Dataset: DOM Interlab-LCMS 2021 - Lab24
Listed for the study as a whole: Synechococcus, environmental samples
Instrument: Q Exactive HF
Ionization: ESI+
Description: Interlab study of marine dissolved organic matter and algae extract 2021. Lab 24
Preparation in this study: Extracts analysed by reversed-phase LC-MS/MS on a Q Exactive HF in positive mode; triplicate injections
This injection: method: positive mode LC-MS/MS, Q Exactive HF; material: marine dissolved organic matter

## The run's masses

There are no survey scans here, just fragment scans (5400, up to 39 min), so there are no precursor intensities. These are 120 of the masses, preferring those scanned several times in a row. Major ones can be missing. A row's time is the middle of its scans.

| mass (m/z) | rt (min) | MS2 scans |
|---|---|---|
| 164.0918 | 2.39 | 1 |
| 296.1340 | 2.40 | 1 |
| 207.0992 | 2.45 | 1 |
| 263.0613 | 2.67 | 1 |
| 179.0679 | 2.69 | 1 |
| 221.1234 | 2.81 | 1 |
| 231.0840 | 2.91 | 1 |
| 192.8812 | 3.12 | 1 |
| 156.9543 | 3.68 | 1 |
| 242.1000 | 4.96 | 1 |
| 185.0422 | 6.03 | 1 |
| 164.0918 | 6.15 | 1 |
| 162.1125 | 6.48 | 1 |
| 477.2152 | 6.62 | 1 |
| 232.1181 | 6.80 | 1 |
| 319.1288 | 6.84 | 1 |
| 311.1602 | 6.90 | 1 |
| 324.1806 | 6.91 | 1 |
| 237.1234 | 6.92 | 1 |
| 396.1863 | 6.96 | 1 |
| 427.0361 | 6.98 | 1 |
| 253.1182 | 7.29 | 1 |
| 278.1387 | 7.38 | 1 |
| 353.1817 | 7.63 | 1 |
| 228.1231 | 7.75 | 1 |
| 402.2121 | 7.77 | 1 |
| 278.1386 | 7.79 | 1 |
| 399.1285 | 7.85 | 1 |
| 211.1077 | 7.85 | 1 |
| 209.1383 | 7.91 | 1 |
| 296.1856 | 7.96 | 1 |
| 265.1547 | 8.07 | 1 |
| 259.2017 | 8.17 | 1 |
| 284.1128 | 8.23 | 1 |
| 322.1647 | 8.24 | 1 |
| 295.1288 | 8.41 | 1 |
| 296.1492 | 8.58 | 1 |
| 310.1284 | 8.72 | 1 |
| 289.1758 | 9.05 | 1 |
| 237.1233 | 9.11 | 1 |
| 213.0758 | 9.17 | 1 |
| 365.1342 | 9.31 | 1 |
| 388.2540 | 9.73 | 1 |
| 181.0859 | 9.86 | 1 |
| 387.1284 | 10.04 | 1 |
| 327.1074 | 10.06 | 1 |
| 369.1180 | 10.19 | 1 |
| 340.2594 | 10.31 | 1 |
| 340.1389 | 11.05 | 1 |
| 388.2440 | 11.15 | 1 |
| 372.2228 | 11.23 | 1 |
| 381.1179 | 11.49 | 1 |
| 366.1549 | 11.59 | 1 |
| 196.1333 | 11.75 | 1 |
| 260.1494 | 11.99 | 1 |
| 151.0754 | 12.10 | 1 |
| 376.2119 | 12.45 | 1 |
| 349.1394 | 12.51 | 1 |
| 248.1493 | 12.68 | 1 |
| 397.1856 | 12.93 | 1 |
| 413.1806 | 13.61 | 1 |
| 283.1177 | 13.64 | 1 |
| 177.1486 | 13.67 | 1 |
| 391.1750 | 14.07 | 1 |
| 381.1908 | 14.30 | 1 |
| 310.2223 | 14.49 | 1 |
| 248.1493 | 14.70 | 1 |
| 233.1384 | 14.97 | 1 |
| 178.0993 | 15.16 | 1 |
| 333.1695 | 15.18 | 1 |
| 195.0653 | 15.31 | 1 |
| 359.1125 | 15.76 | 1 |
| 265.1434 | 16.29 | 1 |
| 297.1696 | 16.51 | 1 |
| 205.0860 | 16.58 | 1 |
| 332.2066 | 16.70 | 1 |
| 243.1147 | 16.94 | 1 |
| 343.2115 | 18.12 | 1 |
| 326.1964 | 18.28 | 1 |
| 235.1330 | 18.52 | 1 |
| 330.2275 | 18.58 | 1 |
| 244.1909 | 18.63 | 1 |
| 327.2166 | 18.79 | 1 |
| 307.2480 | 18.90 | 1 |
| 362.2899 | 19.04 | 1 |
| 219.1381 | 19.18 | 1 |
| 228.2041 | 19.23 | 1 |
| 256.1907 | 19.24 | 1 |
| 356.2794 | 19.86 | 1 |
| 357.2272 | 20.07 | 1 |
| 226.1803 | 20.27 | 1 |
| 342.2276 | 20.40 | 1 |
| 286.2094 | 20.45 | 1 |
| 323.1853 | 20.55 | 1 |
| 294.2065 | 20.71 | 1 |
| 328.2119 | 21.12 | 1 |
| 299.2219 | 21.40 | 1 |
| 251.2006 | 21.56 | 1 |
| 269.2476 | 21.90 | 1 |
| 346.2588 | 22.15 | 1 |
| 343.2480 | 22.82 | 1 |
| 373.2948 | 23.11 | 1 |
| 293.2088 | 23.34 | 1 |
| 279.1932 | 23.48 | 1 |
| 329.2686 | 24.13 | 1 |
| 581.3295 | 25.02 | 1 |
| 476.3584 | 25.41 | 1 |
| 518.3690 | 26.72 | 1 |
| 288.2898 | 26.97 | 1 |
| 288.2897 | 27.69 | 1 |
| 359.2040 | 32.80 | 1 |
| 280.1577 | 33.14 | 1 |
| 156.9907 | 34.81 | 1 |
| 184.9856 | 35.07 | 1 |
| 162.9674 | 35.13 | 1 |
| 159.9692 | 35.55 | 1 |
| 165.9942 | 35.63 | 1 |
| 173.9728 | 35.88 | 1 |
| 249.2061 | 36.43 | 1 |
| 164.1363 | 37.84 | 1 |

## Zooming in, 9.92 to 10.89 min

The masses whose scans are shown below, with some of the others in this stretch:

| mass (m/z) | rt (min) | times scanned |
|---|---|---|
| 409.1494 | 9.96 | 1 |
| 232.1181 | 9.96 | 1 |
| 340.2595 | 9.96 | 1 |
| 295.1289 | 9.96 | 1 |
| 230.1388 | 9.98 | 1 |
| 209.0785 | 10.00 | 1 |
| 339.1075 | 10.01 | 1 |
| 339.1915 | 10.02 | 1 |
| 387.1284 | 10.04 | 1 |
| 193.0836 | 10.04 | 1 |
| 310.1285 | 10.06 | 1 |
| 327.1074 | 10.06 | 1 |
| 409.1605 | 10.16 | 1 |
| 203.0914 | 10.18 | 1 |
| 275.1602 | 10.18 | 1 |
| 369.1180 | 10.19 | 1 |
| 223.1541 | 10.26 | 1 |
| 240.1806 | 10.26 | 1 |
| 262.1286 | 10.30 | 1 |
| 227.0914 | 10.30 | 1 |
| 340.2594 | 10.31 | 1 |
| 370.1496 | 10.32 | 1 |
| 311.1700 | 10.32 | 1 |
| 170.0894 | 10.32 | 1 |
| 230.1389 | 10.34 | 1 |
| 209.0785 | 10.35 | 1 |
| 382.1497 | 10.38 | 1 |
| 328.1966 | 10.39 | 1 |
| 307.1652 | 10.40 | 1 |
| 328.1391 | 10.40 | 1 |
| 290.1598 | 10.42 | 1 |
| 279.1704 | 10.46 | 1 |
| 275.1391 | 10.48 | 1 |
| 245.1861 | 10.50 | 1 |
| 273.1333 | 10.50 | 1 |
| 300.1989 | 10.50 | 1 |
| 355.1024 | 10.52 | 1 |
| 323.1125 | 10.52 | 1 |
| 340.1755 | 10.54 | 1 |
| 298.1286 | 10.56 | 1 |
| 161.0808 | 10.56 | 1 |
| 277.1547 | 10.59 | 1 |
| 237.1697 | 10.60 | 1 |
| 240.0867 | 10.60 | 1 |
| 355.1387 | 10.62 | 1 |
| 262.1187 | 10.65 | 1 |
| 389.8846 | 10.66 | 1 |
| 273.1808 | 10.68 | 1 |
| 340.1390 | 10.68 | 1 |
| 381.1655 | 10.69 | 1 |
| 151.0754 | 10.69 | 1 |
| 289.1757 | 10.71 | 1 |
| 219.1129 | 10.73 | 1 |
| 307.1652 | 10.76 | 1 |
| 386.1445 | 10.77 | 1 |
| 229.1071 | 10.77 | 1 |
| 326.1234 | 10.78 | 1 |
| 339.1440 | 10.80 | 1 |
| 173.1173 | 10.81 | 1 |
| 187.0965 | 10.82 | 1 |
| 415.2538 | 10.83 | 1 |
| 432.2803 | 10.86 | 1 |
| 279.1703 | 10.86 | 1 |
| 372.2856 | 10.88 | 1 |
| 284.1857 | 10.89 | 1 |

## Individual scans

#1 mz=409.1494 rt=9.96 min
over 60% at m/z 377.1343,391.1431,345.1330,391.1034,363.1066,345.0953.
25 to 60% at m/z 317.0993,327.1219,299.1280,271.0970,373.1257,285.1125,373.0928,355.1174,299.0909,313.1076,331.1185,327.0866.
Ion formula probably C20H25O9+. Class: Prenol lipids.
Fragment ions:
271.0970 C16H15O4+ loss of C4H10O5
285.1125 C17H17O4+ loss of C3H8O5
299.0909 C17H15O5+
299.1280 C18H19O4+ loss of C2H6O5
313.1076 C18H17O5+
327.0866 C18H15O6+
331.1185 C18H19O6+ loss of C2H6O3
345.1330 C19H21O6+ loss of CH2O2 + H2O
355.1174 C20H19O6+ loss of 3 H2O

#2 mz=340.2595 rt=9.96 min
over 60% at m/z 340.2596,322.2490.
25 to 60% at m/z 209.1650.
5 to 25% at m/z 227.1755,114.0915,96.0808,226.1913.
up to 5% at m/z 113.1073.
Likely O=C1CCCCCNC(=O)CCCCCNC(=O)CCCCCN1 (C18H33N3O3, [M+H]+). Class: Lactams.
Possible structures for C18H33N3O3 [M+H]+ (probability):
74% O=C1CCCCCNC(=O)CCCCCNC(=O)CCCCCN1
26% other
Fragment ions:
96.0808 C6H10N+
114.0915 C6H12NO+
209.1650 C12H21N2O+ loss of C6H13NO2
226.1913 C12H24N3O+ loss of C6H10O2
227.1755 C12H23N2O2+ loss of C6H11NO
322.2490 C18H32N3O2+ loss of H2O
340.2596 C18H34N3O3+ precursor

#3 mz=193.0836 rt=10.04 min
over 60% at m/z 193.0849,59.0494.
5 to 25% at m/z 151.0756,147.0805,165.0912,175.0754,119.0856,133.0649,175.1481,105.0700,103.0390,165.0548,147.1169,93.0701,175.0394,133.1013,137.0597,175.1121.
Ion C9H14NaO3+, likely [M+Na]+ of C9H14O3; structure open. This ion alone may not settle the call.
Fragment ions:
59.0494 C3H7O+ loss of C6H7NaO2
93.0701 C7H9+ loss of C2H5NaO3
103.0390 C4H7O3+ loss of C5H7Na
105.0700 C8H9+
119.0856 C9H11+
133.0649 C9H9O+
137.0597 C8H9O2+
151.0756 C9H11O2+
193.0849 C9H14NaO3+ precursor

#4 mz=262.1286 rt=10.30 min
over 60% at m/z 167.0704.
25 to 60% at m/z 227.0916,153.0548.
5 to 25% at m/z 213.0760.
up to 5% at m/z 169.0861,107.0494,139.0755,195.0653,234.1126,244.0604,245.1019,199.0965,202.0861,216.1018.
Ion C11H20NO6+, likely [M+NH4]+ of C11H16O6; structure open.
Fragment ions:
153.0548 C8H9O3+
167.0704 C9H11O3+
169.0861 C9H13O3+ loss of C2H7NO3
213.0760 C10H13O5+
227.0916 C11H15O5+ loss of H2O + NH3

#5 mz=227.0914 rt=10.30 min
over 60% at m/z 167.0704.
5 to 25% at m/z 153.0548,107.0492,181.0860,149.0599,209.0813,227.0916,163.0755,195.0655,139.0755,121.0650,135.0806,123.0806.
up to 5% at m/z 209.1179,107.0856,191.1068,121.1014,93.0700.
Comes out with scan 4, and together they fit one molecule, C11H16O6, as [M+NH4]+ there and [M+H-H2O]+ here. So this ion is probably C11H15O5+.
Fragment ions:
107.0492 C7H7O+ loss of C4H8O4
107.0856 C8H11+ loss of C3H4O5
121.0650 C8H9O+ loss of C3H6O4
121.1014 C9H13+ loss of C2H2O5
123.0806 C8H11O+ loss of C3H4O4
135.0806 C9H11O+ loss of C2H4O4
139.0755 C8H11O2+ loss of C3H4O3
149.0599 C9H9O2+ loss of C2H6O3
153.0548 C8H9O3+ loss of C3H6O2
163.0755 C10H11O2+ loss of CH2O2 + H2O
167.0704 C9H11O3+ loss of C2H4O2
181.0860 C10H13O3+ loss of CH2O2
195.0655 C10H11O4+ loss of CH4O
209.0813 C11H13O4+ loss of H2O
227.0916 C11H15O5+ precursor

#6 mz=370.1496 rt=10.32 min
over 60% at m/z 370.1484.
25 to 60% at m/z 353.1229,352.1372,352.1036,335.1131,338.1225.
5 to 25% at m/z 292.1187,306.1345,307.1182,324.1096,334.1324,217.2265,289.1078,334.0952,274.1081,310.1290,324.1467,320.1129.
Ion formula probably C17H24NO8+.
Fragment ions:
274.1081 C15H16NO4+
289.1078 C16H17O5+
292.1187 C15H18NO5+ loss of C2H6O3
306.1345 C16H20NO5+ loss of CH2O2 + H2O
307.1182 C16H19O6+ loss of CH5NO2
310.1290 C15H20NO6+ loss of C2H4O2
320.1129 C16H18NO6+
335.1131 C17H19O7+ loss of H2O + NH3
353.1229 C17H21O8+ loss of NH3
370.1484 C17H24NO8+ precursor

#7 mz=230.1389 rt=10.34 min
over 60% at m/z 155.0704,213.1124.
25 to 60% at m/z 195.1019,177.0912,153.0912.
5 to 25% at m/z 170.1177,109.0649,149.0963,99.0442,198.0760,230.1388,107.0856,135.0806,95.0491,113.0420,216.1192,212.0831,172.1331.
Ion formula C11H20NO4+; adduct and structure open. This scan alone may not settle the call.
Fragment ions:
95.0491 C6H7O+ loss of C5H13NO3
99.0442 C5H7O2+ loss of C6H13NO2
107.0856 C8H11+ loss of C3H9NO4
109.0649 C7H9O+ loss of C4H11NO3
135.0806 C9H11O+
149.0963 C10H13O+
153.0912 C9H13O2+ loss of C2H7NO2
155.0704 C8H11O3+ loss of C3H9NO
170.1177 C9H16NO2+ loss of C2H4O2
172.1331 C9H18NO2+ loss of C2H2O2
177.0912 C11H13O2+ loss of 2 H2O + NH3
195.1019 C11H15O3+ loss of H2O + NH3
213.1124 C11H17O4+ loss of NH3
230.1388 C11H20NO4+ precursor

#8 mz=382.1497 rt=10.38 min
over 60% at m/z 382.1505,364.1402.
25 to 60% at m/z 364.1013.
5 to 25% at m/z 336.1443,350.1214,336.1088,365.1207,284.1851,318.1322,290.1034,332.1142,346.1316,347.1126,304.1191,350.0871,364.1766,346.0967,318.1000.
Ion formula C18H24NO8+; adduct and structure open.
Fragment ions:
290.1034 C15H16NO5+ loss of C3H8O3
304.1191 C16H18NO5+ loss of C2H6O3
318.1322 C14H22O8+•
332.1142 C17H18NO6+
336.1088 C16H18NO7+ loss of C2H6O
336.1443 C17H22NO6+ loss of CH2O2
347.1126 C18H19O7+ loss of H2O + NH3
364.1402 C18H22NO7+ loss of H2O
382.1505 C18H24NO8+ precursor

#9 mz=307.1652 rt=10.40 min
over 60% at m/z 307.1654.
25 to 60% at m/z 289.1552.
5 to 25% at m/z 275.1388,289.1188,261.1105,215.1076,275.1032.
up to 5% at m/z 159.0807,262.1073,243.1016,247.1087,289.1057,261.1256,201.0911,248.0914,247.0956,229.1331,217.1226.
Ion C16H23N2O4+, likely [M+H]+ of C16H22N2O4; structure open.
Fragment ions:
159.0807 C11H11O+ loss of C5H12N2O3
201.0911 C13H13O2+ loss of C3H10N2O2
215.1076 C14H15O2+ loss of C2H8N2O2
217.1226 C14H17O2+ loss of C2H6N2O2
229.1331 C14H17N2O+ loss of C2H6O3
243.1016 C15H15O3+
247.1087 C13H15N2O3+ loss of C3H8O
248.0914 C13H14NO4+ loss of C3H9N
262.1073 C14H16NO4+ loss of C2H7N
275.1388 C15H19N2O3+ loss of CH4O
289.1552 C16H21N2O3+ loss of H2O
307.1654 C16H23N2O4+ precursor

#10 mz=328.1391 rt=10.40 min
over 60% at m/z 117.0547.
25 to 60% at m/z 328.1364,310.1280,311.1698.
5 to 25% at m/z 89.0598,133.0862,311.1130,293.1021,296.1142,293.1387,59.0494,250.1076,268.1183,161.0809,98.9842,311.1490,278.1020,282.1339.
Ion formula C15H22NO7+; adduct and structure open.
Fragment ions:
59.0494 C3H7O+
89.0598 C4H9O2+
117.0547 C5H9O3+
133.0862 C6H13O3+ loss of C9H9NO4
161.0809 C7H13O4+ loss of C8H9NO3
250.1076 C13H16NO4+ loss of C2H6O3
268.1183 C13H18NO5+ loss of C2H4O2
278.1020 C14H16NO5+
282.1339 C14H20NO5+ loss of CH2O2
293.1021 C15H17O6+ loss of H2O + NH3
310.1280 C15H20NO6+ loss of H2O
311.1130 C15H19O7+ loss of NH3
328.1364 C15H22NO7+ precursor

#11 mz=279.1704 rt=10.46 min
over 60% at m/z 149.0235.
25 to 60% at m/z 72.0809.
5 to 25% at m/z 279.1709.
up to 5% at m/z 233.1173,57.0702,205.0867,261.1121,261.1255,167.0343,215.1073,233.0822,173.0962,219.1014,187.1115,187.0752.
Ion formula C15H23N2O3+; adduct and structure open.
Fragment ions:
57.0702 C4H9+
72.0809 C4H10N+
149.0235 C8H5O3+ loss of C7H18N2
233.1173 C14H17O3+ loss of CH6N2
279.1709 C15H23N2O3+ precursor

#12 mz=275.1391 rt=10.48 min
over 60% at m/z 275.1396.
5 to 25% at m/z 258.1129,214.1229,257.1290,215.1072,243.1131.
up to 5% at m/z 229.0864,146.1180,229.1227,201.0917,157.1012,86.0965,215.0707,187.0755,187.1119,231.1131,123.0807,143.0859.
Ion formula C15H19N2O3+; adduct and structure open.
Fragment ions:
86.0965 C5H12N+ loss of C10H7NO3
123.0807 C8H11O+ loss of C7H8N2O2
143.0859 C11H11+ loss of C4H8N2O3
157.1012 C12H13+ loss of C3H6N2O3
187.0755 C12H11O2+ loss of C3H8N2O
187.1119 C13H15O+ loss of C2H4N2O2
201.0917 C13H13O2+ loss of C2H6N2O
214.1229 C14H16NO+ loss of CH3NO2
215.0707 C13H11O3+ loss of C2H8N2
215.1072 C14H15O2+ loss of CH4N2O
229.0864 C14H13O3+ loss of CH6N2
231.1131 C13H15N2O2+ loss of C2H4O
243.1131 C14H15N2O2+ loss of CH4O
257.1290 C15H17N2O2+ loss of H2O
258.1129 C15H16NO3+ loss of NH3
275.1396 C15H19N2O3+ precursor

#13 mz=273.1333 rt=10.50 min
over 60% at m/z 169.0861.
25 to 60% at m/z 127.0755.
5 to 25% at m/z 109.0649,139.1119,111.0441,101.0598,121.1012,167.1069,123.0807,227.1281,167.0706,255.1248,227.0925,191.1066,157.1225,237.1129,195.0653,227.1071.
Ion C13H21O6+, likely [M+H]+ of C13H20O6; structure open.
Fragment ions:
101.0598 C5H9O2+ loss of C8H12O4
109.0649 C7H9O+ loss of C6H12O5
111.0441 C6H7O2+ loss of C7H14O4
121.1012 C9H13+ loss of C4H8O6
123.0807 C8H11O+ loss of C5H10O5
127.0755 C7H11O2+ loss of C6H10O4
139.1119 C9H15O+ loss of C4H6O5
157.1225 C9H17O2+ loss of C4H4O4
167.0706 C9H11O3+ loss of C4H10O3
167.1069 C10H15O2+ loss of C3H6O4
169.0861 C9H13O3+ loss of C4H8O3
191.1066 C12H15O2+
195.0653 C10H11O4+
227.0925 C11H15O5+ loss of C2H6O
227.1281 C12H19O4+ loss of CH2O2
237.1129 C13H17O4+ loss of 2 H2O

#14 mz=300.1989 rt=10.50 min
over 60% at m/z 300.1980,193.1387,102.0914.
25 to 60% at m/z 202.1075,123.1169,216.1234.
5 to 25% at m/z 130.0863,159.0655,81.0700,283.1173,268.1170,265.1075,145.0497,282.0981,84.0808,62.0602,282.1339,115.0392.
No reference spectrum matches. Formula: undetermined. Small ions: 130.0863 C6H12NO2+, 123.1169 C9H15+, 102.0914 C5H12NO+, 84.0808 C5H10N+, 81.0700 C6H9+, 62.0602 C2H8NO+.

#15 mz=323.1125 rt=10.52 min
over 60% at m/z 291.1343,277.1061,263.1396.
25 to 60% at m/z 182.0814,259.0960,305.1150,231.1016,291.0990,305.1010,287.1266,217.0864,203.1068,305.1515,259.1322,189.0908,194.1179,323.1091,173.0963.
Ion C16H19O7+, likely [M+H]+ of C16H18O7; structure open.

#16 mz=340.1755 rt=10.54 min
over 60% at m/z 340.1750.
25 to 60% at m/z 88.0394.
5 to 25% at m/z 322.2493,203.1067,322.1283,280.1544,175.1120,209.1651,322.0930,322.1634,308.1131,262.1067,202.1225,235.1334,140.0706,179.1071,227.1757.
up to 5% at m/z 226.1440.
Ion formula C17H26NO6+; adduct and structure open.
Fragment ions:
88.0394 C3H6NO2+
140.0706 C7H10NO2+
175.1120 C12H15O+ loss of C5H11NO5
179.1071 C11H15O2+ loss of C6H11NO4
202.1225 C13H16NO+ loss of C4H10O5
203.1067 C13H15O2+ loss of C4H11NO4
226.1440 C12H20NO3+ loss of C5H6O3
235.1334 C14H19O3+ loss of C3H7NO3
262.1067 C14H16NO4+
280.1544 C15H22NO4+ loss of C2H4O2
340.1750 C17H26NO6+ precursor

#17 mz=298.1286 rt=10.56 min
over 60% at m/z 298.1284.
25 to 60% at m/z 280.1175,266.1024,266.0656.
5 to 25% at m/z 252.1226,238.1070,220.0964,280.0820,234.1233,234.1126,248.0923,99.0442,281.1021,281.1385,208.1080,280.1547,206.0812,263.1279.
Ion formula C14H20NO6+; adduct and structure open.
Fragment ions:
99.0442 C5H7O2+ loss of C9H13NO4
206.0812 C11H12NO3+ loss of C3H8O3
220.0964 C12H14NO3+ loss of C2H6O3
234.1126 C13H16NO3+ loss of CH2O2 + H2O
238.1070 C12H16NO4+ loss of C2H4O2
248.0923 C13H14NO4+
252.1226 C13H18NO4+ loss of CH2O2
266.1024 C13H16NO5+ loss of CH4O
280.1175 C14H18NO5+ loss of H2O
281.1021 C14H17O6+ loss of NH3
298.1284 C14H20NO6+ precursor

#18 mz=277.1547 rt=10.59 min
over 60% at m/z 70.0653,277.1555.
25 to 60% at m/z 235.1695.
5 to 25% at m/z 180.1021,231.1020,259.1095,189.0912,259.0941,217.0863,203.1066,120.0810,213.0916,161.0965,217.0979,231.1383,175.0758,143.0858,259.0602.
Tentatively COC(=O)C(Cc1ccccc1)NC(=O)C1CCCN1 or a related isomer (C15H20N2O3, [M+H]+). Class: Carboxylic acids and derivatives.
Possible structures for C15H20N2O3 [M+H]+ (probability):
37% COC(=O)C(Cc1ccccc1)NC(=O)C1CCCN1
63% other
Fragment ions:
70.0653 C4H8N+
120.0810 C8H10N+ loss of C7H11NO3
143.0858 C11H11+ loss of C4H10N2O3
161.0965 C11H13O+ loss of C4H8N2O2
175.0758 C11H11O2+ loss of C4H10N2O
180.1021 C10H14NO2+ loss of C5H7NO
189.0912 C12H13O2+ loss of C3H8N2O
203.1066 C13H15O2+ loss of C2H6N2O
213.0916 C14H13O2+
217.0863 C13H13O3+ loss of C2H8N2
217.0979 C12H13N2O2+ loss of C3H8O
231.1020 C14H15O3+ loss of CH6N2
277.1555 C15H21N2O3+ precursor

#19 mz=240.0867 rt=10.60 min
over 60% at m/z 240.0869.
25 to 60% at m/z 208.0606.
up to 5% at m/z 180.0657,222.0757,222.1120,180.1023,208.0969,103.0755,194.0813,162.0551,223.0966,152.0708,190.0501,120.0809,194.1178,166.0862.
Ion C11H14NO5+, likely [M+H]+ of C11H13NO5; structure open.
Fragment ions:
180.0657 C9H10NO3+ loss of C2H4O2
208.0606 C10H10NO4+ loss of CH4O
222.0757 C11H12NO4+ loss of H2O
240.0869 C11H14NO5+ precursor

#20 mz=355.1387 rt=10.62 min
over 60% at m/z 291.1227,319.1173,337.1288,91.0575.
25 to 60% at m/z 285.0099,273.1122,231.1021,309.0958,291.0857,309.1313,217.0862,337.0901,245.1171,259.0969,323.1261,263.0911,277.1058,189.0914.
Ion C17H23O8+, likely [M+H]+ of C17H22O8; structure open.
Fragment ions:
189.0914 C12H13O2+ loss of C5H10O6
217.0862 C13H13O3+ loss of C4H10O5
231.1021 C14H15O3+ loss of C3H8O5
245.1171 C15H17O3+ loss of C2H6O5
259.0969 C15H15O4+
263.0911 C14H15O5+ loss of C3H8O3
273.1122 C16H17O4+
291.0857 C15H15O6+
291.1227 C16H19O5+ loss of CH2O2 + H2O
319.1173 C17H19O6+ loss of 2 H2O
337.1288 C17H21O7+ loss of H2O

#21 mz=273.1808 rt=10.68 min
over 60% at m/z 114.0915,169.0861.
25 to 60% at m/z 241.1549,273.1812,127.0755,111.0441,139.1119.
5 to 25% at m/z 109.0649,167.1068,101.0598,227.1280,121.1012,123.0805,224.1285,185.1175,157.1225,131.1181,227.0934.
Ion C13H25N2O4+, likely [M+H]+ of C13H24N2O4; structure open. Class: Fatty Acyls.
Fragment ions:
101.0598 C5H9O2+ loss of C8H16N2O2
109.0649 C7H9O+ loss of C6H16N2O3
111.0441 C6H7O2+ loss of C7H18N2O2
114.0915 C6H12NO+ loss of C7H13NO3
121.1012 C9H13+ loss of C4H12N2O4
123.0805 C8H11O+ loss of C5H14N2O3
127.0755 C7H11O2+ loss of C6H14N2O2
131.1181 C6H15N2O+ loss of C7H10O3
139.1119 C9H15O+ loss of C4H10N2O3
157.1225 C9H17O2+ loss of C4H8N2O2
167.1068 C10H15O2+ loss of C3H10N2O2
169.0861 C9H13O3+ loss of C4H12N2O
185.1175 C10H17O3+ loss of C3H8N2O
224.1285 C12H18NO3+
227.1280 C12H19O4+ loss of CH6N2
241.1549 C12H21N2O3+ loss of CH4O
273.1812 C13H25N2O4+ precursor

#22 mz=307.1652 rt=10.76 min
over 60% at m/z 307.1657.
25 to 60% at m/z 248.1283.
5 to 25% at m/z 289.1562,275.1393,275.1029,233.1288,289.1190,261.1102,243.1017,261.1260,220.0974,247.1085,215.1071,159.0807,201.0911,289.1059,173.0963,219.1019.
Ion formula C16H23N2O4+; adduct and structure open.
Fragment ions:
159.0807 C11H11O+ loss of C5H12N2O3
173.0963 C12H13O+ loss of C4H10N2O3
201.0911 C13H13O2+ loss of C3H10N2O2
215.1071 C14H15O2+ loss of C2H8N2O2
219.1019 C13H15O3+ loss of C3H8N2O
220.0974 C12H14NO3+ loss of C4H9NO
233.1288 C13H17N2O2+ loss of C3H6O2
243.1017 C15H15O3+
247.1085 C13H15N2O3+ loss of C3H8O
248.1283 C14H18NO3+ loss of C2H5NO
275.1393 C15H19N2O3+ loss of CH4O
307.1657 C16H23N2O4+ precursor

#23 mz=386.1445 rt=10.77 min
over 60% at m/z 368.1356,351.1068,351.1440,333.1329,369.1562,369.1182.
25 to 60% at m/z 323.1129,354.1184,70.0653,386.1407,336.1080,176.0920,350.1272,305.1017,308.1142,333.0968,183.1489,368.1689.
Ion formula C17H24NO9+; adduct and structure open.
Fragment ions:
176.0920 C7H14NO4+
305.1017 C16H17O6+
323.1129 C16H19O7+ loss of CH5NO2
333.0968 C17H17O7+ loss of 2 H2O + NH3
336.1080 C16H18NO7+
351.1068 C17H19O8+ loss of H2O + NH3
354.1184 C16H20NO8+ loss of CH4O
369.1182 C17H21O9+ loss of NH3
386.1407 C17H24NO9+ precursor

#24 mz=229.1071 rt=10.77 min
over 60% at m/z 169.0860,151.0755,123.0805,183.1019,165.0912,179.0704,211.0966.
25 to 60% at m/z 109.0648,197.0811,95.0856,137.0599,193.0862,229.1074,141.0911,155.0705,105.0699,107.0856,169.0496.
Ion C11H17O5+, likely [M+H]+ of C11H16O5; structure open.
Fragment ions:
95.0856 C7H11+ loss of C4H6O5
105.0699 C8H9+ loss of C3H8O5
107.0856 C8H11+ loss of C3H6O5
109.0648 C7H9O+ loss of C4H8O4
123.0805 C8H11O+ loss of C3H6O4
137.0599 C8H9O2+ loss of C3H8O3
141.0911 C8H13O2+ loss of C3H4O3
151.0755 C9H11O2+ loss of C2H6O3
155.0705 C8H11O3+ loss of C3H6O2
165.0912 C10H13O2+ loss of CH2O2 + H2O
169.0496 C8H9O4+ loss of C3H8O
169.0860 C9H13O3+ loss of C2H4O2
179.0704 C10H11O3+
183.1019 C10H15O3+ loss of CH2O2
193.0862 C11H13O3+ loss of 2 H2O
197.0811 C10H13O4+ loss of CH4O
211.0966 C11H15O4+ loss of H2O
229.1074 C11H17O5+ precursor

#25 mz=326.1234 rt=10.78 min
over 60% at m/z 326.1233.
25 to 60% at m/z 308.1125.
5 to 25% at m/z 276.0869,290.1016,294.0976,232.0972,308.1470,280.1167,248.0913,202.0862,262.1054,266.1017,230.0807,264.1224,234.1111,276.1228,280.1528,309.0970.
Ion formula C15H20NO7+; adduct and structure open.
Fragment ions:
202.0862 C12H12NO2+ loss of C3H8O5
230.0807 C13H12NO3+
232.0972 C13H14NO3+ loss of C2H6O4
248.0913 C13H14NO4+ loss of C2H6O3
264.1224 C14H18NO4+ loss of CH2O3
266.1017 C13H16NO5+ loss of C2H4O2
276.0869 C14H14NO5+
290.1016 C15H16NO5+ loss of 2 H2O
294.0976 C14H16NO6+ loss of CH4O
308.1125 C15H18NO6+ loss of H2O
309.0970 C15H17O7+ loss of NH3
326.1233 C15H20NO7+ precursor

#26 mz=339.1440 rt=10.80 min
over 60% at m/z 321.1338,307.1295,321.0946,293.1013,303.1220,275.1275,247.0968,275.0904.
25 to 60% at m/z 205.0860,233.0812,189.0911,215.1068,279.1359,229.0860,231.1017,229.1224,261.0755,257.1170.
Ion C17H23O7+, likely [M+H]+ of C17H22O7; structure open.
Fragment ions:
189.0911 C12H13O2+ loss of C5H10O5
205.0860 C12H13O3+ loss of C5H10O4
215.1068 C14H15O2+ loss of C3H8O5
229.0860 C14H13O3+
229.1224 C15H17O2+ loss of C2H6O5
231.1017 C14H15O3+ loss of C3H8O4
233.0812 C13H13O4+ loss of C4H10O3
247.0968 C14H15O4+ loss of C3H8O3
257.1170 C16H17O3+
261.0755 C14H13O5+
275.1275 C16H19O4+ loss of CH2O2 + H2O
293.1013 C15H17O6+ loss of C2H6O
321.1338 C17H21O6+ loss of H2O

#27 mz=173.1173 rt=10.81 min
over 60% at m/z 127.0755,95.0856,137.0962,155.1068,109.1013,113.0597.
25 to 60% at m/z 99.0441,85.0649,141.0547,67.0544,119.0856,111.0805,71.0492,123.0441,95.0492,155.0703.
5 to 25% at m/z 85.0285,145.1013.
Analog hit: gamma-Decalactone | CCCCCCC1CCC(=O)O1 | [M+H]+ | delta +1.9793 | +O -CH2. (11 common, 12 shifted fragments) Formula C9H16O3, [M+H]+. The link is tentative.
Fragment ions:
67.0544 C5H7+ loss of C4H10O3
71.0492 C4H7O+ loss of C5H10O2
85.0285 C4H5O2+ loss of C5H12O
85.0649 C5H9O+ loss of C4H8O2
95.0492 C6H7O+
95.0856 C7H11+ loss of C2H6O3
99.0441 C5H7O2+ loss of C4H10O
109.1013 C8H13+ loss of CH2O2 + H2O
111.0805 C7H11O+ loss of C2H6O2
113.0597 C6H9O2+ loss of C3H8O
119.0856 C9H11+ loss of 3 H2O
127.0755 C7H11O2+ loss of C2H6O
137.0962 C9H13O+ loss of 2 H2O
155.1068 C9H15O2+ loss of H2O

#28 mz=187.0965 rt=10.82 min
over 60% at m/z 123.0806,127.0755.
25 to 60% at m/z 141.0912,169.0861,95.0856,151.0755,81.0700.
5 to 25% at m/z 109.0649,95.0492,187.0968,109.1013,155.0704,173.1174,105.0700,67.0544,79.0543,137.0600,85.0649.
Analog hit: Hydroxyphenyllactic acid | O=C(O)C(O)Cc1ccc(O)cc1 | [M+H]+ | delta +4.0313 | +H4. 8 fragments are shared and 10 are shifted. Ion C9H15O4+, neutral C9H14O4. The formula is firmer than the structure.
Fragment ions:
67.0544 C5H7+ loss of C4H8O4
79.0543 C6H7+ loss of C3H8O4
81.0700 C6H9+ loss of C3H6O4
95.0492 C6H7O+ loss of C3H8O3
95.0856 C7H11+ loss of C2H4O4
109.0649 C7H9O+ loss of C2H6O3
109.1013 C8H13+ loss of CH2O4
123.0806 C8H11O+ loss of CH2O2 + H2O
127.0755 C7H11O2+ loss of C2H4O2
137.0600 C8H9O2+
141.0912 C8H13O2+ loss of CH2O2
151.0755 C9H11O2+ loss of 2 H2O
169.0861 C9H13O3+ loss of H2O
187.0968 C9H15O4+ precursor

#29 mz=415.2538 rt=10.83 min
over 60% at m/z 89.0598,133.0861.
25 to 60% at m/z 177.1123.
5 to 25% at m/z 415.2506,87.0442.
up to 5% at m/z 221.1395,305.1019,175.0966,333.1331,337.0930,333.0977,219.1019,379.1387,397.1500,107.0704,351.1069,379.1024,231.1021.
Tentative: Nonaethylene glycol (C18H38O10, [M+H]+), OCCOCCOCCOCCOCCOCCOCCOCCOCCO, or a close isomer. Compound class: Organic oxygen compounds / Organooxygen compounds.
Fragment ions:
87.0442 C4H7O2+
89.0598 C4H9O2+
107.0704 C4H11O3+
133.0861 C6H13O3+
175.0966 C8H15O4+
177.1123 C8H17O4+
221.1395 C10H21O5+ loss of C8H18O5
415.2506 C18H39O10+ precursor

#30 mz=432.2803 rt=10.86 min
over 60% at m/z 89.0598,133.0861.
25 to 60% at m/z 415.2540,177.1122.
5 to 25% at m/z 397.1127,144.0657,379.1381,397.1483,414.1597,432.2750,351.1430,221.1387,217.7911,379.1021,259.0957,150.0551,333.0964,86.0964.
Elutes with scan 29, and together they fit one molecule, C18H38O10, as [M+H]+ there and [M+NH4]+ here. Likely Nonaethylene glycol, OCCOCCOCCOCCOCCOCCOCCOCCOCCO (C18H38O10, [M+NH4]+). Class: Organooxygen compounds.
Possible structures for C18H38O10 [M+NH4]+ (probability):
82% Nonaethylene glycol, OCCOCCOCCOCCOCCOCCOCCOCCOCCO
18% other
Fragment ions:
89.0598 C4H9O2+
133.0861 C6H13O3+
150.0551 C8H8NO2+
177.1122 C8H17O4+
221.1387 C10H21O5+
415.2540 C18H39O10+ loss of NH3

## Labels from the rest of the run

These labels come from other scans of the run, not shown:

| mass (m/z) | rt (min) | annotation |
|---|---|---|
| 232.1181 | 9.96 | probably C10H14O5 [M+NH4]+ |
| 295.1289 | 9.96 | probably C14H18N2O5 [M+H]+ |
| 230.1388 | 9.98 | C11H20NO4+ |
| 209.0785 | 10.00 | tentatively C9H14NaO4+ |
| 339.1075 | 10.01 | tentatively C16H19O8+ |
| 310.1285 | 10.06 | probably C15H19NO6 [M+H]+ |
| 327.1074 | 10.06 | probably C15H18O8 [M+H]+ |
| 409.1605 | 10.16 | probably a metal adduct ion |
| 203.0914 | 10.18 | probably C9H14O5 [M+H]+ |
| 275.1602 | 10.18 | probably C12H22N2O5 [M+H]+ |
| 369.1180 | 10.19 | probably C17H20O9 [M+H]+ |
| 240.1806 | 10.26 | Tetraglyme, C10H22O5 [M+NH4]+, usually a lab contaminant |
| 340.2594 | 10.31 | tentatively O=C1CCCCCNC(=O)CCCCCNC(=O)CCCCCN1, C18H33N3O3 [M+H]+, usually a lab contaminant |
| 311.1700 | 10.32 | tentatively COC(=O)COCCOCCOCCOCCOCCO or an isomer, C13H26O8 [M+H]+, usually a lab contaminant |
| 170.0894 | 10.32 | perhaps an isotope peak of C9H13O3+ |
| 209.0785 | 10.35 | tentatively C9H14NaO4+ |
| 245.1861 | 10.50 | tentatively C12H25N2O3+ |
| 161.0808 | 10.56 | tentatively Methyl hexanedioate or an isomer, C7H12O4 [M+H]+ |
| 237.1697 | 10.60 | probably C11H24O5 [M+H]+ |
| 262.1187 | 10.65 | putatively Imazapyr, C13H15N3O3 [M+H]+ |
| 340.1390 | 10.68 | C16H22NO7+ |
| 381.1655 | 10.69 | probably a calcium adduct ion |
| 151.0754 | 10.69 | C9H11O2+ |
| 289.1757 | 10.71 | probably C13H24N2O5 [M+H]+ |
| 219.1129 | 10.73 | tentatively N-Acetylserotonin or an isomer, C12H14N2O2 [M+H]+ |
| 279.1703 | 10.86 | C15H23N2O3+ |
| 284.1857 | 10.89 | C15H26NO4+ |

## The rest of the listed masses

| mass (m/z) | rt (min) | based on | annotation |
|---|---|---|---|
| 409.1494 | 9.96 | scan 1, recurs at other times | tentatively C20H25O9+ (perhaps background, or a peak's tail) |
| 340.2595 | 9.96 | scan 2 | likely O=C1CCCCCNC(=O)CCCCCNC(=O)CCCCCN1, C18H33N3O3 [M+H]+, usually a lab contaminant |
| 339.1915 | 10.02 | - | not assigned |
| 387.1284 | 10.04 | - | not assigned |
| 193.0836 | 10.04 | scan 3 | probably C9H14O3 [M+Na]+ |
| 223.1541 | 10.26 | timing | probably [M+H]+ of the molecule that gives 240.1806 (Tetraglyme), usually a lab contaminant |
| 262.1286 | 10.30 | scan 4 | probably C11H16O6 [M+NH4]+ |
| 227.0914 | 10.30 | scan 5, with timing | probably [M+H-H2O]+ of the molecule that gives 262.1286 (C11H16O6) |
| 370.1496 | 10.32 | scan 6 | tentatively C17H24NO8+ |
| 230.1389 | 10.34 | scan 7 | probably C11H20NO4+ |
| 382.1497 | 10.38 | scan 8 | C18H24NO8+ |
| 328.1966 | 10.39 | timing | probably [M+NH4]+ of the molecule that gives 311.1700 (tentatively COC(=O)COCCOCCOCCOCCOCCO or an isomer), usually a lab contaminant |
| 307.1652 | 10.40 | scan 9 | probably C16H22N2O4 [M+H]+ |
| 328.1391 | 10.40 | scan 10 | C15H22NO7+ |
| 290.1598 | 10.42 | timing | probably [M+NH4]+ of the molecule that gives 273.1333 (C13H20O6) |
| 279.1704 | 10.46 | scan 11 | C15H23N2O3+ |
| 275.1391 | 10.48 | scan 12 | C15H19N2O3+ |
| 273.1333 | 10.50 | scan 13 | probably C13H20O6 [M+H]+ |
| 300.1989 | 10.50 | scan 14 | not assigned |
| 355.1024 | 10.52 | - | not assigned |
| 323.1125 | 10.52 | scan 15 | probably C16H18O7 [M+H]+ |
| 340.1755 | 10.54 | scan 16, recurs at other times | C17H26NO6+ (perhaps background, or a peak's tail) |
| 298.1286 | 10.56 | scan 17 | C14H20NO6+ |
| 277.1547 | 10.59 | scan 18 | tentatively COC(=O)C(Cc1ccccc1)NC(=O)C1CCCN1 or an isomer, C15H20N2O3 [M+H]+ |
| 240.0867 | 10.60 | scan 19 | probably C11H13NO5 [M+H]+ |
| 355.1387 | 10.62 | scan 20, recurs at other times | probably C17H22O8 [M+H]+ (perhaps background, or a peak's tail) |
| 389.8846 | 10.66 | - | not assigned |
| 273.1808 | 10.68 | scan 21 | probably C13H24N2O4 [M+H]+ |
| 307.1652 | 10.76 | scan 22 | C16H23N2O4+ |
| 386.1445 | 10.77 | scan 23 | C17H24NO9+ |
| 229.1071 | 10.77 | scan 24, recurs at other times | probably C11H16O5 [M+H]+ (perhaps background, or a peak's tail) |
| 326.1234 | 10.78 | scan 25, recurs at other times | C15H20NO7+ (perhaps background, or a peak's tail) |
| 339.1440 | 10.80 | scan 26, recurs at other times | probably C17H22O7 [M+H]+ (perhaps background, or a peak's tail) |
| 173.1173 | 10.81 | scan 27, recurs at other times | probably C9H16O3 [M+H]+ (perhaps background, or a peak's tail) |
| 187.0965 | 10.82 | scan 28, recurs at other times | probably C9H14O4 [M+H]+ (perhaps background, or a peak's tail) |
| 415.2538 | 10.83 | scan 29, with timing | probably [M+H]+ of the molecule that gives 432.2803 (likely Nonaethylene glycol), usually a lab contaminant |
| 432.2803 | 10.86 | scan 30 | likely Nonaethylene glycol, C18H38O10 [M+NH4]+, usually a lab contaminant |
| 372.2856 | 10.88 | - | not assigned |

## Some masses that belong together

- At 10.26 min, 2 masses probably come from one molecule, Tetraglyme (C10H22O5), usually a lab contaminant: 240.1806 [M+NH4]+ and 223.1541 [M+H]+.
- At 10.30 min, 2 masses probably come from one molecule, C11H16O6: 262.1286 [M+NH4]+ and 227.0914 [M+H-H2O]+.
- At 10.32 min, 2 masses probably come from one molecule, tentatively COC(=O)COCCOCCOCCOCCOCCO or an isomer (C13H26O8), usually a lab contaminant: 311.1700 [M+H]+ and 328.1966 [M+NH4]+.
- At 10.50 min, 2 masses probably come from one molecule, C13H20O6: 273.1333 [M+H]+ and 290.1598 [M+NH4]+.
- At 10.86 min, 2 masses probably come from one molecule, likely Nonaethylene glycol (C18H38O10), usually a lab contaminant: 432.2803 [M+NH4]+ and 415.2538 [M+H]+.